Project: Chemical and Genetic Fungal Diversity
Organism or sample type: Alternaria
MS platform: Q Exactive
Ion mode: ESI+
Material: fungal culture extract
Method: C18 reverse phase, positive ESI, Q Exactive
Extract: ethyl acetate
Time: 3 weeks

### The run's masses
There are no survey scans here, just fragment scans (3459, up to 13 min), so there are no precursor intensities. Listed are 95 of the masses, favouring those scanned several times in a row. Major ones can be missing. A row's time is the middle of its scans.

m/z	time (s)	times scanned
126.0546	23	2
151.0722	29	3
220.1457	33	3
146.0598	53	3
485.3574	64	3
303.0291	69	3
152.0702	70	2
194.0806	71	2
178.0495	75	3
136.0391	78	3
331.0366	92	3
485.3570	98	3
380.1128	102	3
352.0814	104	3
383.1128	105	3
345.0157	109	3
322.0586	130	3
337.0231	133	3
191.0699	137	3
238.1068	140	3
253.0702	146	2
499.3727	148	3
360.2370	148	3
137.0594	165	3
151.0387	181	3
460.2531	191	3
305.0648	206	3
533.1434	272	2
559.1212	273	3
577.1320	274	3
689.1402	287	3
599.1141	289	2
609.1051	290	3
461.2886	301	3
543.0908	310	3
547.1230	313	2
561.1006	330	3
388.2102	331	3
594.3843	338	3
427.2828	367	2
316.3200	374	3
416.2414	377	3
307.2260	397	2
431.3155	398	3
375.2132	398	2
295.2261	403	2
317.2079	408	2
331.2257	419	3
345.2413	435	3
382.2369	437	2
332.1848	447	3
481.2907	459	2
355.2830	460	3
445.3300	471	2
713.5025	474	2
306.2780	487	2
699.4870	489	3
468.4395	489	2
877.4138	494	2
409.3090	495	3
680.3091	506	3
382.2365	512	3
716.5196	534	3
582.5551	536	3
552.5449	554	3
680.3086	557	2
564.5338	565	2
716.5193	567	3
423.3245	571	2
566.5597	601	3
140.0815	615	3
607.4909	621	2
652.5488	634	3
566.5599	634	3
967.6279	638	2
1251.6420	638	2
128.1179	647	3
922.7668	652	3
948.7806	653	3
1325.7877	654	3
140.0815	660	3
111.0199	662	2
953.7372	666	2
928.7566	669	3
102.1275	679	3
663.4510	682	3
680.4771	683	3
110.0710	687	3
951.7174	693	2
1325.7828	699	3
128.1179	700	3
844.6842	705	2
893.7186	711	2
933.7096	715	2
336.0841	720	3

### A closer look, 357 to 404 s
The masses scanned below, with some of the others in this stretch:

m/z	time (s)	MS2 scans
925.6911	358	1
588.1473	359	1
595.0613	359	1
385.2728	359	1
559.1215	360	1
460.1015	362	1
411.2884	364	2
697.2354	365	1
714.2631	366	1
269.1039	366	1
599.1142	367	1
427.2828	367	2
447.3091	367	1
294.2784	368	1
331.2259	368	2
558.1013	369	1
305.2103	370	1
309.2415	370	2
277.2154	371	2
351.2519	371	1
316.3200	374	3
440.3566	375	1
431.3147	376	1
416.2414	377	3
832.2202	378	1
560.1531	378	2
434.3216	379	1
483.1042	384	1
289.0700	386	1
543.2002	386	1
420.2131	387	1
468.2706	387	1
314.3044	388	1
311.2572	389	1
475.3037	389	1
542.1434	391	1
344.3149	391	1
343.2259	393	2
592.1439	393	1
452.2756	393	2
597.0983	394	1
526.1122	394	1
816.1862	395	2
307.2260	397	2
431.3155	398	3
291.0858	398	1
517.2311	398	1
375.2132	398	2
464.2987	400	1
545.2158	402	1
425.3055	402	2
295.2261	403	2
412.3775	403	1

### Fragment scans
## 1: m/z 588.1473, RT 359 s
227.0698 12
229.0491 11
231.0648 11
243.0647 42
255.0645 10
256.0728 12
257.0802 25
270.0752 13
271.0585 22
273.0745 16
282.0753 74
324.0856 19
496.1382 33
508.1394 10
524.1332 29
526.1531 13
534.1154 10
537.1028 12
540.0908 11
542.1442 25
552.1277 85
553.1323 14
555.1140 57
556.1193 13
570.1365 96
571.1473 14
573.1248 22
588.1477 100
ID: Likely formula C31H25NO11 ([M+H]+, ion C31H26NO11+). Estimated probability 0.95.
Peak formulas, by exact mass: m/z 227.0698 C14H11O3+; m/z 229.0491 C13H9O4+; m/z 231.0648 C13H11O4+; m/z 243.0647 C14H11O4+; m/z 255.0645 C15H11O4+; m/z 256.0728 C15H12O4+•; m/z 257.0802 C15H13O4+; m/z 270.0752 C15H12NO4+; m/z 271.0585 C15H11O5+; m/z 273.0745 C15H13O5+; m/z 282.0753 C16H12NO4+; m/z 324.0856 C18H14NO5+; m/z 496.1382 C29H22NO7+; m/z 508.1394 C30H22NO7+; m/z 524.1332 C30H22NO8+; m/z 534.1154 C31H20NO8+; m/z 537.1028 C30H19NO9+•; m/z 540.0908 C29H18NO10+; m/z 542.1442 C30H24NO9+; m/z 552.1277 C31H22NO9+; m/z 555.1140 C30H21NO10+•; m/z 570.1365 C31H24NO10+; m/z 571.1473 C31H25NO10+•; m/z 573.1248 C30H23NO11+•; m/z 588.1477 C31H26NO11+ precursor

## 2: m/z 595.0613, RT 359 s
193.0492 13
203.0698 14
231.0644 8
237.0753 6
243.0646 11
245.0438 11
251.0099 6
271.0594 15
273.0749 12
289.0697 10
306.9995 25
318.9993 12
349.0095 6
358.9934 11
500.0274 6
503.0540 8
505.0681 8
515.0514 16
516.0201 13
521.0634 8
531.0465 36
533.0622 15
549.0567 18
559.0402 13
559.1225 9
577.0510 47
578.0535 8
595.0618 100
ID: Likely formula C29H19ClO12 ([M+H]+, ion C29H20ClO12+). Estimated probability 0.97.
Peak formulas, by exact mass: m/z 193.0492 C10H9O4+; m/z 203.0698 C12H11O3+; m/z 231.0644 C13H11O4+; m/z 243.0646 C14H11O4+; m/z 245.0438 C13H9O5+; m/z 251.0099 C12H8ClO4+; m/z 271.0594 C15H11O5+; m/z 273.0749 C15H13O5+; m/z 289.0697 C15H13O6+; m/z 306.9995 C14H8ClO6+; m/z 318.9993 C15H8ClO6+; m/z 349.0095 C16H10ClO7+; m/z 358.9934 C17H8ClO7+; m/z 500.0274 C27H13ClO8+•; m/z 505.0681 C27H18ClO8+; m/z 515.0514 C28H16ClO8+; m/z 521.0634 C27H18ClO9+; m/z 531.0465 C28H16ClO9+; m/z 533.0622 C28H18ClO9+; m/z 549.0567 C28H18ClO10+; m/z 559.0402 C29H16ClO10+; m/z 577.0510 C29H18ClO11+; m/z 595.0618 C29H20ClO12+ precursor

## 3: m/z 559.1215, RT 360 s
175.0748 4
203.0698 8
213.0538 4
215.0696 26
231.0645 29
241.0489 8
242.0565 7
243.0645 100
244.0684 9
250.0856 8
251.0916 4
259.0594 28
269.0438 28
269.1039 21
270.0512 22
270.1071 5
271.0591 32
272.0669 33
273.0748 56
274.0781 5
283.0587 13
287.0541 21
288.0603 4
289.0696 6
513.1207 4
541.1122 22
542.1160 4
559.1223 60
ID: Likely formula C30H22O11 ([M+H]+, ion C30H23O11+). Estimated probability 0.82.
Peak formulas, by exact mass: m/z 203.0698 C12H11O3+; m/z 215.0696 C13H11O3+; m/z 231.0645 C13H11O4+; m/z 241.0489 C14H9O4+; m/z 243.0645 C14H11O4+; m/z 259.0594 C14H11O5+; m/z 269.0438 C15H9O5+; m/z 270.0512 C15H10O5+•; m/z 271.0591 C15H11O5+; m/z 272.0669 C15H12O5+•; m/z 273.0748 C15H13O5+; m/z 283.0587 C16H11O5+; m/z 287.0541 C15H11O6+; m/z 289.0696 C15H13O6+; m/z 541.1122 C30H21O10+; m/z 559.1223 C30H23O11+ precursor

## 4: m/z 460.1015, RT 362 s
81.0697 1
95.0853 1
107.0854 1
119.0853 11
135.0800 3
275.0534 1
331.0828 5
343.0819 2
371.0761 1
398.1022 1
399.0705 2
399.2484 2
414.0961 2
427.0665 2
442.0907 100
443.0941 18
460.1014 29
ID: Ion formula probably C25H18NO8+. Estimated probability 0.66.
Peak formulas, by exact mass: m/z 442.0907 C25H16NO7+; m/z 460.1014 C25H18NO8+ precursor

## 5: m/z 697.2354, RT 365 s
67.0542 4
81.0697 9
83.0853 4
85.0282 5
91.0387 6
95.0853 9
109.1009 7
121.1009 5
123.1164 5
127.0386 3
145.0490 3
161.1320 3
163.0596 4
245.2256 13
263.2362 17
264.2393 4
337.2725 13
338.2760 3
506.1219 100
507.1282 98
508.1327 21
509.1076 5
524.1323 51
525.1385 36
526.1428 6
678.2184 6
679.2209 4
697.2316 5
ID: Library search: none. No formula scored well. Small ions: 109.1009 C8H13+, 95.0853 C7H11+, 91.0387 C3H7O3+, 85.0282 C4H5O2+, 81.0697 C6H9+.

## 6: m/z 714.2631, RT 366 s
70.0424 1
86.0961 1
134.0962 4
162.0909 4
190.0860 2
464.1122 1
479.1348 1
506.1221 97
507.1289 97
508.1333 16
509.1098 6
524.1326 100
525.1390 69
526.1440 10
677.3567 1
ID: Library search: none. Formula candidates: C38H40N3O11+, score 0.16.

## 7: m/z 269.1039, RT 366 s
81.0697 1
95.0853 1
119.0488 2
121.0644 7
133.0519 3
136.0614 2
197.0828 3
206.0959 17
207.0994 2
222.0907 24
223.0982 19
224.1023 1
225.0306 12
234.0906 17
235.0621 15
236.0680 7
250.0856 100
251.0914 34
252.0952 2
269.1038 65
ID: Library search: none. No formula scored well. Mass differences fit CH2O2 to 223.0982. Small ions: 121.0644 C8H9O+.

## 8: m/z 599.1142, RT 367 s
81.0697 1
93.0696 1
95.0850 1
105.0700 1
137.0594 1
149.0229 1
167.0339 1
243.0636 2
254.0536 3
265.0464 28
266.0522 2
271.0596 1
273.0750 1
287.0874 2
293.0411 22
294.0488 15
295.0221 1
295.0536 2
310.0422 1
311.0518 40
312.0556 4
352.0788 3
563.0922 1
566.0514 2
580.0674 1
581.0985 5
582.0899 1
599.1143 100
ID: The ion is C30H24NaO12+. Estimated probability 0.94.
Peak formulas, by exact mass: m/z 243.0636 C14H11O4+; m/z 265.0464 C14H10NaO4+; m/z 287.0874 C14H16NaO5+; m/z 293.0411 C15H10NaO5+; m/z 294.0488 C15H11NaO5+•; m/z 311.0518 C15H12NaO6+; m/z 599.1143 C30H24NaO12+ precursor

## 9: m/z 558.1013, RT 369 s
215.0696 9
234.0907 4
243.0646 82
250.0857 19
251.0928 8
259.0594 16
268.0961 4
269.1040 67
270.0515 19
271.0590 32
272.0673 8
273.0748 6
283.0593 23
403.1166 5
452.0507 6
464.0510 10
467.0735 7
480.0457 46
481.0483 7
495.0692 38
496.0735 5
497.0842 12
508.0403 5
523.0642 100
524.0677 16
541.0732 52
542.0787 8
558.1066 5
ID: Likely formula C29H16O11 ([M+NH4]+, ion C29H20NO11+). Estimated probability 0.93.
Peak formulas, by exact mass: m/z 215.0696 C13H11O3+; m/z 234.0907 C16H12NO+; m/z 243.0646 C14H11O4+; m/z 250.0857 C16H12NO2+; m/z 259.0594 C14H11O5+; m/z 270.0515 C15H10O5+•; m/z 271.0590 C15H11O5+; m/z 273.0748 C15H13O5+; m/z 283.0593 C16H11O5+; m/z 467.0735 C27H15O8+; m/z 495.0692 C28H15O9+; m/z 497.0842 C28H17O9+; m/z 523.0642 C29H15O10+; m/z 558.1066 C29H20NO11+ precursor

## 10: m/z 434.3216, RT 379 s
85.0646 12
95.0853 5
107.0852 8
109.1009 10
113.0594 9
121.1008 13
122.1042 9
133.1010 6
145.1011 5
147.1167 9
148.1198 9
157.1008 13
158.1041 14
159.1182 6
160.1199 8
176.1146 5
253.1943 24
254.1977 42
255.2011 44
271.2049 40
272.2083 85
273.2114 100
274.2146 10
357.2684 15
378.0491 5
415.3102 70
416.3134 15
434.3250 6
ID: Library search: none. No formula scored well. Small ions: 157.1008 C12H13+, 147.1167 C11H15+, 133.1010 C10H13+, 121.1008 C9H13+, 113.0594 C6H9O2+, 109.1009 C8H13+, 107.0852 C8H11+, 95.0853 C7H11+, 85.0646 C5H9O+.

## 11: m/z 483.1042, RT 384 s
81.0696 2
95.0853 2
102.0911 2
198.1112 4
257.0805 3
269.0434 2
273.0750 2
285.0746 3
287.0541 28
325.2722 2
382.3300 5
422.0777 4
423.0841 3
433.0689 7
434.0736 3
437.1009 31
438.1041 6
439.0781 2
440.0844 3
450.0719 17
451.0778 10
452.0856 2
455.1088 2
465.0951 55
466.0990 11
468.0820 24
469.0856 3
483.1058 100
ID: Likely formula C28H18O8 ([M+H]+, ion C28H19O8+). Estimated probability 0.94.
Peak formulas, by exact mass: m/z 269.0434 C15H9O5+; m/z 285.0746 C16H13O5+; m/z 287.0541 C15H11O6+; m/z 423.0841 C26H15O6+; m/z 437.1009 C27H17O6+; m/z 450.0719 C27H14O7+•; m/z 465.0951 C28H17O7+; m/z 468.0820 C27H16O8+•; m/z 483.1058 C28H19O8+ precursor

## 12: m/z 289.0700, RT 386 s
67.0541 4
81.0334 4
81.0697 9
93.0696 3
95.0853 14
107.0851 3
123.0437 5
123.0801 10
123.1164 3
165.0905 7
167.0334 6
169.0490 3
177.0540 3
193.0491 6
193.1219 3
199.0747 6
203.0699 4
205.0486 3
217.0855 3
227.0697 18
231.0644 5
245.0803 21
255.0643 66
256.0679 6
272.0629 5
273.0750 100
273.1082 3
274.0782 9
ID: Likely formula C15H12O6 ([M+H]+, ion C15H13O6+).

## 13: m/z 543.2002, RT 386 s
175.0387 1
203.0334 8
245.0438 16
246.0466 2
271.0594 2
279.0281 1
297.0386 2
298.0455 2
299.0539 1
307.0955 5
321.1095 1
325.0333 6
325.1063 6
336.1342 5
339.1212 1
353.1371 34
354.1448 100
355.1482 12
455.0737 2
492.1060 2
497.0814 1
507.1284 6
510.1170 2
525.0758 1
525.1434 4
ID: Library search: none. Formula candidates: C32H31O8+, score 0.66. Assuming C32H31O8+: peaks explained: 353.1371 C21H21O5+, 325.1063 C19H17O5+, 325.0333 C17H9O7+, 307.0955 C19H15O4+, 245.0438 C13H9O5+, 203.0334 C11H7O4+.

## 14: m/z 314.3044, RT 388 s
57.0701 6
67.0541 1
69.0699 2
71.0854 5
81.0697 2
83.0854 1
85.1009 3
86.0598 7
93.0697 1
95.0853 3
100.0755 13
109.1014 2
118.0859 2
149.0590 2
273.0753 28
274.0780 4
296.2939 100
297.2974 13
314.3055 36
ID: Likely formula C19H39NO2 ([M+H]+, ion C19H40NO2+). Estimated probability 0.87.
Peak formulas, by exact mass: m/z 57.0701 C4H9+; m/z 71.0854 C5H11+; m/z 86.0598 C4H8NO+; m/z 100.0755 C5H10NO+; m/z 296.2939 C19H38NO+; m/z 314.3055 C19H40NO2+ precursor

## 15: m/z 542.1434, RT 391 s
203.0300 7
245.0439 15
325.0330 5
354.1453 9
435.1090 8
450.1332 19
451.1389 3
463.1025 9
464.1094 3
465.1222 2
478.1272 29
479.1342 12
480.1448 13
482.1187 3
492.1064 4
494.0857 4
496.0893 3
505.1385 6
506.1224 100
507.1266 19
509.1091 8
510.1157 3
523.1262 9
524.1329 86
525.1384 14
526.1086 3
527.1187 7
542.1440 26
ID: Likely formula C30H23NO9 ([M+H]+, ion C30H24NO9+). Estimated probability 0.91.
Chance of each structure for C30H23NO9 [M+H]+: 0.22 CC=CC=Cc1cc2cc3c(c(O)c2c(=O)[nH]1)C1(CC3)C(=O)c2c(O)c3c(c(O)c2C1O)C(=O)C=C(OC)C3=O; 0.06 COC1=C(C(=O)O)C(C)C2(O)C3Nc4c(cc(O)c5c4C(=O)c4c(O)ccc(O)c4C5=O)C2C1c1ccccc13; 0.72 something else
Peak formulas, by exact mass: m/z 245.0439 C13H9O5+; m/z 325.0330 C17H9O7+; m/z 450.1332 C28H20NO5+; m/z 463.1025 C25H19O9+; m/z 478.1272 C29H20NO6+; m/z 479.1342 C29H21NO6+•; m/z 506.1224 C30H20NO7+; m/z 524.1329 C30H22NO8+; m/z 542.1440 C30H24NO9+ precursor

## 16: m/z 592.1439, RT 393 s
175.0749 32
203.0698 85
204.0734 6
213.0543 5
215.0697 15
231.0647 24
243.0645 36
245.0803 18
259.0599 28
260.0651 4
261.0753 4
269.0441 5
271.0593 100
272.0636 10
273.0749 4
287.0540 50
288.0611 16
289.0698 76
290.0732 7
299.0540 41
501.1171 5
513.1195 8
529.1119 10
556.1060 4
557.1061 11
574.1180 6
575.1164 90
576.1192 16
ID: Likely formula C30H22O12 ([M+NH4]+, ion C30H26NO12+). Estimated probability 0.98.
Peak formulas, by exact mass: m/z 175.0749 C11H11O2+; m/z 203.0698 C12H11O3+; m/z 213.0543 C13H9O3+; m/z 215.0697 C13H11O3+; m/z 231.0647 C13H11O4+; m/z 243.0645 C14H11O4+; m/z 245.0803 C14H13O4+; m/z 259.0599 C14H11O5+; m/z 261.0753 C14H13O5+; m/z 269.0441 C15H9O5+; m/z 271.0593 C15H11O5+; m/z 273.0749 C15H13O5+; m/z 287.0540 C15H11O6+; m/z 289.0698 C15H13O6+; m/z 299.0540 C16H11O6+; m/z 501.1171 C28H21O9+; m/z 529.1119 C29H21O10+; m/z 557.1061 C30H21O11+; m/z 575.1164 C30H23O12+

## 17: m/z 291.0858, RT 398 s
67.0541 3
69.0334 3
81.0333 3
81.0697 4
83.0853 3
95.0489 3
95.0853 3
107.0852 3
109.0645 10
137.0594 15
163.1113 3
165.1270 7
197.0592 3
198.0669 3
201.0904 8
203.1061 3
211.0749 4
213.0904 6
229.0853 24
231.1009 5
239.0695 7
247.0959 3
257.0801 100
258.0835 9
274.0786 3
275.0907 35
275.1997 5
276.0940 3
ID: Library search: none. Formula candidates: C15H15O6+, score 0.73. The first would be C15H14O6 as [M+H]+. Assuming C15H15O6+: fragments: 229.0853 C14H13O3+, 213.0904 C14H13O2+, 211.0749 C14H11O2+, 201.0904 C13H13O2+, 137.0594 C8H9O2+, 109.0645 C7H9O+, 81.0697 C6H9+.

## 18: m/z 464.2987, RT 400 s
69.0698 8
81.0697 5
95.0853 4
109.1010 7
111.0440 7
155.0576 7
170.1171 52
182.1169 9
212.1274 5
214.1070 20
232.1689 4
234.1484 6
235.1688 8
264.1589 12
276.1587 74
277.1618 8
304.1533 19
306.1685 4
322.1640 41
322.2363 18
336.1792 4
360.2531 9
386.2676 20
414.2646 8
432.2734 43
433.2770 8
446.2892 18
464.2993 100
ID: The ion is C26H42NO6+. Estimated probability 0.99.
Peak formulas, by exact mass: m/z 69.0698 C5H9+; m/z 81.0697 C6H9+; m/z 95.0853 C7H11+; m/z 109.1010 C8H13+; m/z 111.0440 C6H7O2+; m/z 170.1171 C9H16NO2+; m/z 182.1169 C10H16NO2+; m/z 212.1274 C11H18NO3+; m/z 214.1070 C10H16NO4+; m/z 232.1689 C15H22NO+; m/z 234.1484 C14H20NO2+; m/z 235.1688 C15H23O2+; m/z 264.1589 C15H22NO3+; m/z 276.1587 C16H22NO3+; m/z 304.1533 C17H22NO4+; m/z 306.1685 C17H24NO4+; m/z 322.1640 C17H24NO5+; m/z 322.2363 C19H32NO3+; m/z 336.1792 C18H26NO5+; m/z 360.2531 C22H34NO3+; m/z 386.2676 C24H36NO3+; m/z 432.2734 C25H38NO5+; m/z 446.2892 C26H40NO5+; m/z 464.2993 C26H42NO6+ precursor

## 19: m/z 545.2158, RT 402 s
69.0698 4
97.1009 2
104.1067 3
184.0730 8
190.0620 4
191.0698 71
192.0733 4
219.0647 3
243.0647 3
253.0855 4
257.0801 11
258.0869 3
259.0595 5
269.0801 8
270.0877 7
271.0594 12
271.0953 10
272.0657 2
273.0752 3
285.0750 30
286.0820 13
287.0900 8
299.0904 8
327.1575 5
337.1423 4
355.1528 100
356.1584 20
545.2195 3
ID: Likely formula C32H32O8 ([M+H]+, ion C32H33O8+). Estimated probability 0.77.
Peak formulas, by exact mass: m/z 191.0698 C11H11O3+; m/z 253.0855 C16H13O3+; m/z 257.0801 C15H13O4+; m/z 259.0595 C14H11O5+; m/z 269.0801 C16H13O4+; m/z 271.0594 C15H11O5+; m/z 271.0953 C16H15O4+; m/z 285.0750 C16H13O5+; m/z 286.0820 C16H14O5+•; m/z 287.0900 C16H15O5+; m/z 299.0904 C17H15O5+; m/z 327.1575 C20H23O4+; m/z 337.1423 C21H21O4+; m/z 355.1528 C21H23O5+; m/z 545.2195 C32H33O8+ precursor

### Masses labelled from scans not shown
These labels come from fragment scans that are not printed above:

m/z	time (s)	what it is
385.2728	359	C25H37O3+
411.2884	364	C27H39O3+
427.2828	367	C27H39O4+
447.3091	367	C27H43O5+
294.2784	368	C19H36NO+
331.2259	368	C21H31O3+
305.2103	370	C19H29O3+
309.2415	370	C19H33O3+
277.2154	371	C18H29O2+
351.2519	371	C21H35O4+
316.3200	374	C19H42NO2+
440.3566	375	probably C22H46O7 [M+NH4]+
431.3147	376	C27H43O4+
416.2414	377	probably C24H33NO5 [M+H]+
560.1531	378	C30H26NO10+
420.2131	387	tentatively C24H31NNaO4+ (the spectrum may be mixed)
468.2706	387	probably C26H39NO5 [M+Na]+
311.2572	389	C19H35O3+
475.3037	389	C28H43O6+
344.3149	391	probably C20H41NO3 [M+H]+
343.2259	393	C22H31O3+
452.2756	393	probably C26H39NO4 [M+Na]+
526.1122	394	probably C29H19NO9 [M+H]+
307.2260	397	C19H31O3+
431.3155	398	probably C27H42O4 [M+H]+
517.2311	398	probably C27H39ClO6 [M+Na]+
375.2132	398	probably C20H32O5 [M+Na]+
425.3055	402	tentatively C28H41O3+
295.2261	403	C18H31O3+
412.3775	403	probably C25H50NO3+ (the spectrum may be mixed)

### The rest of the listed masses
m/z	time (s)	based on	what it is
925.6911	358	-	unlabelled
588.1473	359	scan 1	probably C31H25NO11 [M+H]+
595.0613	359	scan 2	probably C29H19ClO12 [M+H]+
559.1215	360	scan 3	probably C30H22O11 [M+H]+
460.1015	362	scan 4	tentatively C25H18NO8+
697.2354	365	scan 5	unlabelled
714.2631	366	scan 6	unlabelled
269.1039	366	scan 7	unlabelled
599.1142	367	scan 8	C30H24NaO12+
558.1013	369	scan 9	probably C29H16O11 [M+NH4]+
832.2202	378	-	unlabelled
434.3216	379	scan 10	unlabelled
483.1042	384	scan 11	probably C28H18O8 [M+H]+
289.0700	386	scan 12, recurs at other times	probably C15H12O6 [M+H]+ (perhaps background, or a peak's tail)
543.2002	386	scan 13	unlabelled
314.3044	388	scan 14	probably C19H39NO2 [M+H]+
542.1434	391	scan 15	probably C30H23NO9 [M+H]+
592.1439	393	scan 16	probably C30H22O12 [M+NH4]+
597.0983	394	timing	probably [M+Na]+ of the molecule that gives 592.1439 (C30H22O12)
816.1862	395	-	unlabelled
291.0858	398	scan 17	unlabelled
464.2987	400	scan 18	C26H42NO6+
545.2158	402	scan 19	probably C32H32O8 [M+H]+

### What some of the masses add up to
- At 393 s, 2 masses probably come from one molecule, C30H22O12: 592.1439 [M+NH4]+ and 597.0983 [M+Na]+.